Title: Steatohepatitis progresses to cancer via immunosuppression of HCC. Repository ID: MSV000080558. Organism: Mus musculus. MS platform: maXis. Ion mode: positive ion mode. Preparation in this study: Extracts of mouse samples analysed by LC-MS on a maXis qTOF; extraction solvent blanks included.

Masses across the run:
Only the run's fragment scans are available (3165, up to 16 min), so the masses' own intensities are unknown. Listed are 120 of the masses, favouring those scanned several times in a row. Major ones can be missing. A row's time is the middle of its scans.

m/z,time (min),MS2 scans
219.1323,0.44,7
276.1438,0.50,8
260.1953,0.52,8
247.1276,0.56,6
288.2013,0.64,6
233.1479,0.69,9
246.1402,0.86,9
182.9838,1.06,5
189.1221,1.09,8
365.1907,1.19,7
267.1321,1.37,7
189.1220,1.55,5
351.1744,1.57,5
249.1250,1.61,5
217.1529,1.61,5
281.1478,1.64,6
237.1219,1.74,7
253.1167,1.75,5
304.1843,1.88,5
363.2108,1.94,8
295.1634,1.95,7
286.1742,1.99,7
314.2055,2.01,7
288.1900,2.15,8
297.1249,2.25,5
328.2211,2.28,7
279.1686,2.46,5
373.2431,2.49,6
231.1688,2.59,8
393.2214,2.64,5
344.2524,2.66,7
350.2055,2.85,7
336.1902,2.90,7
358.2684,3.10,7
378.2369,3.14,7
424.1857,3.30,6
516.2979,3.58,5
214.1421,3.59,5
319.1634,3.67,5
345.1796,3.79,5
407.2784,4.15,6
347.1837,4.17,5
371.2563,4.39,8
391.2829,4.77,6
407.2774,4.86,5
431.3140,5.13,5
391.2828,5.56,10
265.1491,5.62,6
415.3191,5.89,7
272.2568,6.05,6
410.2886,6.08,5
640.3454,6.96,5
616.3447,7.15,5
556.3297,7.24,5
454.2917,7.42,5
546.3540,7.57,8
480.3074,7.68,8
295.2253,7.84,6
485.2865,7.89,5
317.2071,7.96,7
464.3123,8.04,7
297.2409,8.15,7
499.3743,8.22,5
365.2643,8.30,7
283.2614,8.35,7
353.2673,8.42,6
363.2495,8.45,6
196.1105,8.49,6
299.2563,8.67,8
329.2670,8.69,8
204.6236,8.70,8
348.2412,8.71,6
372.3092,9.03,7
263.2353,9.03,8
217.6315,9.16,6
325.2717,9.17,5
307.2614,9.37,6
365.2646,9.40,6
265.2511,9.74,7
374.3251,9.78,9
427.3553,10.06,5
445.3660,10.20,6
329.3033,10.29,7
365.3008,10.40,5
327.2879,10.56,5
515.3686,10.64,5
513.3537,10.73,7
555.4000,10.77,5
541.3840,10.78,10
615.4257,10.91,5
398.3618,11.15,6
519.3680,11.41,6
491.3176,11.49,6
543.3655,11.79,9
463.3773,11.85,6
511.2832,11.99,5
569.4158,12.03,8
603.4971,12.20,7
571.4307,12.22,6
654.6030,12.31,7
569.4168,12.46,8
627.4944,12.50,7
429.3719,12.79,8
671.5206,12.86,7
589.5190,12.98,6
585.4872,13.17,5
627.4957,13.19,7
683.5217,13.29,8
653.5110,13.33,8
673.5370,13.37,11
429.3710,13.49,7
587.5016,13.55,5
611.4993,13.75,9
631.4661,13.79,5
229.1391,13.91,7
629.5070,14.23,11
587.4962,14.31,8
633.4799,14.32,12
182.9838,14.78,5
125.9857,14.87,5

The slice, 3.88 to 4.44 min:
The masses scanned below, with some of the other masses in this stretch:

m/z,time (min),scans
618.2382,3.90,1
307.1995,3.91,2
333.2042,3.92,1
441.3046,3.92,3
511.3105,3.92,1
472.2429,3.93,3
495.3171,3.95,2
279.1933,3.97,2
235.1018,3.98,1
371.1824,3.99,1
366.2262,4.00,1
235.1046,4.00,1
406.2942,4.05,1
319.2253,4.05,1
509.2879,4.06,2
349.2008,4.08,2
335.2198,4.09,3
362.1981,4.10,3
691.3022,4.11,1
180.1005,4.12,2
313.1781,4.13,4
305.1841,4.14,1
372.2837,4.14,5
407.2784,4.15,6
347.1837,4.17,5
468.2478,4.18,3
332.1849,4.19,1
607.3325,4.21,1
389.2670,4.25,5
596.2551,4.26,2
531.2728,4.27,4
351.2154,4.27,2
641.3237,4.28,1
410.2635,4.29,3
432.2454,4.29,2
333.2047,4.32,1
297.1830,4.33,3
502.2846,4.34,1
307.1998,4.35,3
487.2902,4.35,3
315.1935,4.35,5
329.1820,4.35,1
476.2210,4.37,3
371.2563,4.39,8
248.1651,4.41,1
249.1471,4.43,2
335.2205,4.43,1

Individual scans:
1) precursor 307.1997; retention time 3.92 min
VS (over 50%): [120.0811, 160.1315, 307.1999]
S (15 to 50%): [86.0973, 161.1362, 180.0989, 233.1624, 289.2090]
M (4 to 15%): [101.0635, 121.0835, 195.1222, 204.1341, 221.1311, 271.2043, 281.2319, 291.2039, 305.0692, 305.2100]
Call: Likely formula C17H26N2O3 ([M+H]+, ion C17H27N2O3+).
Peak formulas, by exact mass:
- m/z 86.0973 C5H12N+
- m/z 120.0811 C8H10N+
- m/z 160.1315 C8H18NO2+
- m/z 233.1624 C14H21N2O+ (loss of C3H6O2)
- m/z 307.1999 C17H27N2O3+ (precursor)

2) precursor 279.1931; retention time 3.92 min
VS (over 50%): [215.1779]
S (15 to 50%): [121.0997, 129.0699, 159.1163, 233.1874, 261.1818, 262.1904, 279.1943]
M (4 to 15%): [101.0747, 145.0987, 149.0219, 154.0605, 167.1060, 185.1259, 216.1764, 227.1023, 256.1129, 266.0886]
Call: Composition C17H27O3+; not identified further.
Peak formulas, by exact mass:
- m/z 121.0997 C9H13+
- m/z 129.0699 C10H9+
- m/z 159.1163 C12H15+
- m/z 167.1060 C10H15O2+
- m/z 215.1779 C16H23+ (loss of CH2O2 + H2O)
- m/z 233.1874 C16H25O+ (loss of CH2O2)
- m/z 261.1818 C17H25O2+ (loss of H2O)
- m/z 262.1904 C17H26O2+•
- m/z 279.1943 C17H27O3+ (precursor)

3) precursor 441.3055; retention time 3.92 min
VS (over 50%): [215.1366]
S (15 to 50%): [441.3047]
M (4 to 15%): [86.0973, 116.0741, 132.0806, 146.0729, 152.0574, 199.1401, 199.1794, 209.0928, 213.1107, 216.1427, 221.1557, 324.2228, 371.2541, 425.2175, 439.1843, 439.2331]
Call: Best ion formula, uncertain: C22H41N4O5+. This scan alone may not settle the call.
Peak formulas, by exact mass:
- m/z 86.0973 C5H12N+
- m/z 132.0806 C9H10N+
- m/z 199.1794 C11H23N2O+
- m/z 209.0928 C10H13N2O3+
- m/z 213.1107 C11H17O4+
- m/z 215.1366 C10H19N2O3+
- m/z 371.2541 C19H35N2O5+ (loss of C3H6N2)
- m/z 441.3047 C22H41N4O5+ (precursor)

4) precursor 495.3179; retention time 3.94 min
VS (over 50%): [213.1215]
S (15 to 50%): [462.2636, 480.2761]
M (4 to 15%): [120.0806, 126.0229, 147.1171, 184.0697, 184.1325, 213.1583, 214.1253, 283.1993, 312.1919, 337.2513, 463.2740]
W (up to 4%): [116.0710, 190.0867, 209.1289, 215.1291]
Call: Best ion formula, uncertain: C25H43N4O6+.
Peak formulas, by exact mass:
- m/z 120.0806 C8H10N+
- m/z 147.1171 C11H15+
- m/z 184.0697 C7H10N3O3+
- m/z 184.1325 C10H18NO2+
- m/z 213.1215 C10H17N2O3+
- m/z 213.1583 C11H21N2O2+
- m/z 283.1993 C15H27N2O3+

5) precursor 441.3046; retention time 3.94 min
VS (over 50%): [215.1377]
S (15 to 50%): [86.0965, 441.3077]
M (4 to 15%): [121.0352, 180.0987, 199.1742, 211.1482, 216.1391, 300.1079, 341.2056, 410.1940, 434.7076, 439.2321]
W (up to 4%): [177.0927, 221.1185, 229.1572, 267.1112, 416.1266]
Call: Best ion formula, uncertain: C22H41N4O5+.
Peak formulas, by exact mass:
- m/z 86.0965 C5H12N+
- m/z 211.1482 C16H19+
- m/z 215.1377 C10H19N2O3+
- m/z 341.2056 C17H29N2O5+
- m/z 441.3077 C22H41N4O5+ (precursor)

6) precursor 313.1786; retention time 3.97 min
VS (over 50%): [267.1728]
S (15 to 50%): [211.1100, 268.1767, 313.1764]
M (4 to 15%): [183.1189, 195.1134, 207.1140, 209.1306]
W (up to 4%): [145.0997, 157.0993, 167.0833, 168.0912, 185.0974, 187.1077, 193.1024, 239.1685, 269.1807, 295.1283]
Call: Likely formula C20H24O3 ([M+H]+, ion C20H25O3+). This scan alone may not settle the call.
Peak formulas, by exact mass:
- m/z 209.1306 C16H17+
- m/z 211.1100 C15H15O+
- m/z 267.1728 C19H23O+ (loss of CH2O2)
- m/z 313.1764 C20H25O3+ (precursor)

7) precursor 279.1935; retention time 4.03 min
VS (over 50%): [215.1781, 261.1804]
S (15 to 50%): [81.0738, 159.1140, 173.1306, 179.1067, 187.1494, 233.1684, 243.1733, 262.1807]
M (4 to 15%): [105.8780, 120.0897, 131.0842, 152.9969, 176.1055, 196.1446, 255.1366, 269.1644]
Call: Composition C17H27O3+; not identified further.

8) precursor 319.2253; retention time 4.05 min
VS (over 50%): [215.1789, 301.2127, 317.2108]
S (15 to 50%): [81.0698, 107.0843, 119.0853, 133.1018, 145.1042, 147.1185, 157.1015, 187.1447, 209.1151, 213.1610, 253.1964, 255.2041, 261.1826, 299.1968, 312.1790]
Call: Composition C20H31O3+; not identified further.

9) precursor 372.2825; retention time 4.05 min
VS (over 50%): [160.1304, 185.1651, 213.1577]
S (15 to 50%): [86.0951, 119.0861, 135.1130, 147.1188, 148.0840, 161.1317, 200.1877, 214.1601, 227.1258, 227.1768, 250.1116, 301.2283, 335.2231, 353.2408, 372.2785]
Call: Best ion formula, uncertain: C19H38N3O4+. This scan alone may not settle the call.

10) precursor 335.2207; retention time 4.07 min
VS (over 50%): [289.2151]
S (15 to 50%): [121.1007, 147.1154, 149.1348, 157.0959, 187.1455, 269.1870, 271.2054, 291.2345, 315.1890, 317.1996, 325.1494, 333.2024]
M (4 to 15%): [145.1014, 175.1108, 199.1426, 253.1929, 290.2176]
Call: Likely formula C20H30O4 ([M+H]+, ion C20H31O4+).

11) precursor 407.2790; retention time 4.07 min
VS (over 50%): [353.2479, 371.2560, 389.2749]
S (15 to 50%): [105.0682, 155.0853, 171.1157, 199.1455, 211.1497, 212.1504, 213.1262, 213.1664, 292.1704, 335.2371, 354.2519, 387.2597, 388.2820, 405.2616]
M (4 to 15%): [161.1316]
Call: Best ion formula, uncertain: C24H39O5+.

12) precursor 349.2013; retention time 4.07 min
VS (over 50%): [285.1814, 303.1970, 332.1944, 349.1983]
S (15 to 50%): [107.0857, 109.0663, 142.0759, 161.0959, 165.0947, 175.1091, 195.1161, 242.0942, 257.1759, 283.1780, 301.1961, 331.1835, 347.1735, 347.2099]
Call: Composition C20H29O5+; not identified further. This scan alone may not settle the call.

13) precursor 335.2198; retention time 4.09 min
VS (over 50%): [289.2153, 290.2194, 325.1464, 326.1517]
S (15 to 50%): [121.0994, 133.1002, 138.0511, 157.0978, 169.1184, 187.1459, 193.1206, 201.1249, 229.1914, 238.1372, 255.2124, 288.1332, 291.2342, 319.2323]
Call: Likely formula C20H30O4 ([M+H]+, ion C20H31O4+).

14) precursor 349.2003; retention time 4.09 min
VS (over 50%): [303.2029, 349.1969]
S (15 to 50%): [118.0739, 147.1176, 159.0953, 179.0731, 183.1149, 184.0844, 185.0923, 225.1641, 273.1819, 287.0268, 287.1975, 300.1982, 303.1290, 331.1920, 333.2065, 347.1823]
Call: Composition C20H29O5+; not identified further. This scan alone may not settle the call. Some main peaks are unassigned, so the spectrum may be mixed.

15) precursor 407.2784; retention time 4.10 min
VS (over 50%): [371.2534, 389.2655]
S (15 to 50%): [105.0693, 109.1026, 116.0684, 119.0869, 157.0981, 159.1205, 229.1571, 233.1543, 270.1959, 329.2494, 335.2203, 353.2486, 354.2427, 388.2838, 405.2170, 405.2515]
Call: Composition C24H39O5+; not identified further.

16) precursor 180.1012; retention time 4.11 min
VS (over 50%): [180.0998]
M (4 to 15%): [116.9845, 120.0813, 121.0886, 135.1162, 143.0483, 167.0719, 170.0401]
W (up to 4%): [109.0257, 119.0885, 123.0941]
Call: Likely formula C10H13NO2 ([M+H]+, ion C10H14NO2+).

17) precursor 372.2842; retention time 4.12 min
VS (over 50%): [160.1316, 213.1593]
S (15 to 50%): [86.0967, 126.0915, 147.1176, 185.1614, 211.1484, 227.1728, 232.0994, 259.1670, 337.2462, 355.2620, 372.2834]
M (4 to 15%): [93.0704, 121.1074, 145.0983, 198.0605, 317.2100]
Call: Best ion formula, uncertain: C19H38N3O4+.
Peak formulas, by exact mass:
- m/z 86.0967 C5H12N+
- m/z 93.0704 C7H9+
- m/z 126.0915 C7H12NO+
- m/z 160.1316 C8H18NO2+
- m/z 211.1484 C16H19+
- m/z 213.1593 C11H21N2O2+
- m/z 227.1728 C12H23N2O2+
- m/z 337.2462 C19H33N2O3+ (loss of H2O + NH3)
- m/z 372.2834 C19H38N3O4+ (precursor)

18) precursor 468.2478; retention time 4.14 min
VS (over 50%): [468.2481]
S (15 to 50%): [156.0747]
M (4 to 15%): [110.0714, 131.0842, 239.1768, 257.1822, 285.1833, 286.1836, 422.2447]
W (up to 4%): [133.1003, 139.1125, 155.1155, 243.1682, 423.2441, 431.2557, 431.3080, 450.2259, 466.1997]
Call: Mass differences fit CH2O2 to 422.2447. Small ions: 133.1003 C10H13+.

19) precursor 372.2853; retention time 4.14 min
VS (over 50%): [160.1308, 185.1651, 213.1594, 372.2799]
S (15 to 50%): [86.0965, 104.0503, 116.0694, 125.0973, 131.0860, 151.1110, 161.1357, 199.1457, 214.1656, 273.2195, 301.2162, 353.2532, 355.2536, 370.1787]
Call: Small ions: 131.0860 C10H11+, 116.0694 C5H10NO2+, 86.0965 C5H12N+.

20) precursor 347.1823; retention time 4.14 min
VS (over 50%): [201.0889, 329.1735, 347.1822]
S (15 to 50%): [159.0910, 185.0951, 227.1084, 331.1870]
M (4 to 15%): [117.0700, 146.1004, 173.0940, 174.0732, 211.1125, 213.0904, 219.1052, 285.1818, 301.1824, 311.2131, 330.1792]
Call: Composition C20H27O5+; not identified further.
Peak formulas, by exact mass:
- m/z 117.0700 C9H9+
- m/z 185.0951 C13H13O+
- m/z 201.0889 C13H13O2+
- m/z 213.0904 C14H13O2+
- m/z 285.1818 C19H25O2+ (loss of CH2O3)
- m/z 329.1735 C20H25O4+ (loss of H2O)
- m/z 347.1822 C20H27O5+ (precursor)

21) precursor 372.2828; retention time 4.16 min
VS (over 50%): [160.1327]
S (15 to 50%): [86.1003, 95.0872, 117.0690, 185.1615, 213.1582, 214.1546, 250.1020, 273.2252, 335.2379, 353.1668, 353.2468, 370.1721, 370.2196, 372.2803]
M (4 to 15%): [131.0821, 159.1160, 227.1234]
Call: Best ion formula, uncertain: C19H38N3O4+. This scan alone may not settle the call.

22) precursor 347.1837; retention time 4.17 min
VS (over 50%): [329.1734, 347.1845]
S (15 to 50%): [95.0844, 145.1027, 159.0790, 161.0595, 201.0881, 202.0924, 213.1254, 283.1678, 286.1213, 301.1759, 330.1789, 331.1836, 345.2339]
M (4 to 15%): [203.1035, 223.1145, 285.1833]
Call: Likely formula C20H26O5 ([M+H]+, ion C20H27O5+).

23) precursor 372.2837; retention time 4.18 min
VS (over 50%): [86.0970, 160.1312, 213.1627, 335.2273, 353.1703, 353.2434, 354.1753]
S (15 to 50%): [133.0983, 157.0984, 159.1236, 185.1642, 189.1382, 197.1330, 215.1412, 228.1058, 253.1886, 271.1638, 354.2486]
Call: Best ion formula, uncertain: C19H38N3O4+. This scan alone may not settle the call.

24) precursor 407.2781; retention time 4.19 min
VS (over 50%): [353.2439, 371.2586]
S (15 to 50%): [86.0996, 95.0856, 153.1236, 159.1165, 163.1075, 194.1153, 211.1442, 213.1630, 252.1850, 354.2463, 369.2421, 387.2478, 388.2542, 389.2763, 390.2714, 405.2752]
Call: Composition C24H39O5+; not identified further.

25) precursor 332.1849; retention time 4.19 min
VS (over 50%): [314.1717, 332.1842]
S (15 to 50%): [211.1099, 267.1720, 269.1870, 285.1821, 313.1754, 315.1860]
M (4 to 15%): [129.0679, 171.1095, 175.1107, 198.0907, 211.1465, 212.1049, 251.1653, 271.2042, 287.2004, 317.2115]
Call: Composition C19H26NO4+; not identified further.
Peak formulas, by exact mass:
- m/z 175.1107 C12H15O+
- m/z 198.0907 C13H12NO+
- m/z 211.1099 C15H15O+
- m/z 211.1465 C16H19+
- m/z 212.1049 C14H14NO+
- m/z 314.1717 C19H24NO3+ (loss of H2O)
- m/z 332.1842 C19H26NO4+ (precursor)

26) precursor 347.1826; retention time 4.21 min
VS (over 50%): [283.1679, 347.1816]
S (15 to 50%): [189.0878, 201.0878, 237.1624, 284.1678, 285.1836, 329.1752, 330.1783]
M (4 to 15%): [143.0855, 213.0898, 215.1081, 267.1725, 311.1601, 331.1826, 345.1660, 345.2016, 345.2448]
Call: Likely formula C20H26O5 ([M+H]+, ion C20H27O5+).
Peak formulas, by exact mass:
- m/z 143.0855 C11H11+
- m/z 213.0898 C14H13O2+
- m/z 237.1624 C18H21+
- m/z 267.1725 C19H23O+ (loss of CH4O4)
- m/z 283.1679 C19H23O2+ (loss of CH2O2 + H2O)
- m/z 285.1836 C19H25O2+ (loss of CH2O3)
- m/z 329.1752 C20H25O4+ (loss of H2O)
- m/z 347.1816 C20H27O5+ (precursor)

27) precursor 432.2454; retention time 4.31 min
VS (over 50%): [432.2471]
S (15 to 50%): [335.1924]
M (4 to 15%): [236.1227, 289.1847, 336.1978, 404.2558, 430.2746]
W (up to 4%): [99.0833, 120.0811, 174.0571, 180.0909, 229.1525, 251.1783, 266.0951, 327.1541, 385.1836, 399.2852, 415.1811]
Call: Likely formula C21H35N3O5 ([M+Na]+, ion C21H35N3NaO5+). Likely class: Carboxylic acids and derivatives. Another ion of the same compound would help confirm this.
Peak formulas, by exact mass:
- m/z 120.0811 C8H10N+
- m/z 236.1227 C8H18N3O5+
- m/z 251.1783 C19H23+
- m/z 327.1541 C18H24NaO4+
- m/z 335.1924 C16H28N2NaO4+ (loss of C5H7NO)
- m/z 432.2471 C21H35N3NaO5+ (precursor)

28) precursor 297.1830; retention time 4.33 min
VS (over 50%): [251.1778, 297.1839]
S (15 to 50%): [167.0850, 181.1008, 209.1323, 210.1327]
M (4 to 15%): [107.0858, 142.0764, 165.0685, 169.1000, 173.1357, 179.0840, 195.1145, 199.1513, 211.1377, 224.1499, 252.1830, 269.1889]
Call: Composition C20H25O2+; not identified further.
Peak formulas, by exact mass:
- m/z 107.0858 C8H11+
- m/z 165.0685 C13H9+
- m/z 167.0850 C13H11+
- m/z 169.1000 C13H13+
- m/z 179.0840 C14H11+
- m/z 181.1008 C14H13+
- m/z 195.1145 C15H15+
- m/z 209.1323 C16H17+ (loss of C4H8O2)
- m/z 251.1778 C19H23+ (loss of CH2O2)
- m/z 269.1889 C19H25O+ (loss of CO)
- m/z 297.1839 C20H25O2+ (precursor)

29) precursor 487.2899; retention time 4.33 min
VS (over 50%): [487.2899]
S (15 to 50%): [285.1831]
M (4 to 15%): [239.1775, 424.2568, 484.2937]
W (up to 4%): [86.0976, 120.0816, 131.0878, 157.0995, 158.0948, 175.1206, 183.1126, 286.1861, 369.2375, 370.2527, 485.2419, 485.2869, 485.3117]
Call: Unknown.

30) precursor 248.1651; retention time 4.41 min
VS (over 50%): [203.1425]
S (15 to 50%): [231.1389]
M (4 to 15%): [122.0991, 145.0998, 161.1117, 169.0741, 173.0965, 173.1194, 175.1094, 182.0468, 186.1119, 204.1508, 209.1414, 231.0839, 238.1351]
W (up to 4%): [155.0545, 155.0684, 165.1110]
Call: Best ion formula, uncertain: C15H22NO2+.
Peak formulas, by exact mass:
- m/z 145.0998 C11H13+
- m/z 173.0965 C12H13O+ (loss of C3H9NO)
- m/z 203.1425 C14H19O+ (loss of CH3NO)

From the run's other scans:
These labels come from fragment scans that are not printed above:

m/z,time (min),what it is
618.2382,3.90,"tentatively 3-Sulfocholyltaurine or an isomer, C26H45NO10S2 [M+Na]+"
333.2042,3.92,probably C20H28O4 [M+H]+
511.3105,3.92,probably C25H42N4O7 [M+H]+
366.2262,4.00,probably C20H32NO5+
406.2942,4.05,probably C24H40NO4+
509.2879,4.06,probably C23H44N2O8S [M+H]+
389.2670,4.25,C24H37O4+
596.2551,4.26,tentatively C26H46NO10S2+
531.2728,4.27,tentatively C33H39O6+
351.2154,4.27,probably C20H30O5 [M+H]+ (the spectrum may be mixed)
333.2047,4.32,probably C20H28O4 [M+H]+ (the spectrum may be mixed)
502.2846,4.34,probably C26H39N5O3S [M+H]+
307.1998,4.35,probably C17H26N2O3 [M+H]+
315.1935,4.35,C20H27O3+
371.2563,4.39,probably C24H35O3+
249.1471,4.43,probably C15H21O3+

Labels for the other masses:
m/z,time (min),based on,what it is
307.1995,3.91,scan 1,probably C17H26N2O3 [M+H]+
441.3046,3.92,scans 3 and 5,tentatively C22H41N4O5+
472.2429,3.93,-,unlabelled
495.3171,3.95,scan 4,tentatively C25H43N4O6+
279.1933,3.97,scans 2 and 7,C17H27O3+
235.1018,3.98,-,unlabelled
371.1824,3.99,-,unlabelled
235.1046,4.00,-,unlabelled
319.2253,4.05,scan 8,probably C20H31O3+
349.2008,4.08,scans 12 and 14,probably C20H29O5+
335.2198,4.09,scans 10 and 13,probably C20H30O4 [M+H]+
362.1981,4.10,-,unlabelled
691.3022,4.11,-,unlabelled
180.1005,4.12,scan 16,probably C10H13NO2 [M+H]+
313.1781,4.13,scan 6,probably C20H24O3 [M+H]+
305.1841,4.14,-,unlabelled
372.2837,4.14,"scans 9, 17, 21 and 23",tentatively C19H38N3O4+
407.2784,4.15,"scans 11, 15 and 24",tentatively C24H39O5+
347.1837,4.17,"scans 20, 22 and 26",probably C20H26O5 [M+H]+
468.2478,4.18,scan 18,unlabelled
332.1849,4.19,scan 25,C19H26NO4+
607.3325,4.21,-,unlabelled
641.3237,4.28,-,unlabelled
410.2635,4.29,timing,probably [M+H]+ of the molecule that gives 432.2454 (C21H35N3O5)
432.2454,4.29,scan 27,probably C21H35N3O5 [M+Na]+
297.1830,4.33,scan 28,C20H25O2+
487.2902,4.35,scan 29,unlabelled
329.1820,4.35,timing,probably [M+Na]+ of the molecule that gives 307.1998 (C17H26N2O3)
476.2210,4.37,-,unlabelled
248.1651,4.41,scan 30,tentatively C15H22NO2+
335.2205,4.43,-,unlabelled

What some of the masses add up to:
- At 4.29 min, 2 masses probably come from one molecule, C21H35N3O5: 432.2454 [M+Na]+ and 410.2635 [M+H]+.
- At 4.35 min, 2 masses probably come from one molecule, C17H26N2O3: 307.1998 [M+H]+ and 329.1820 [M+Na]+.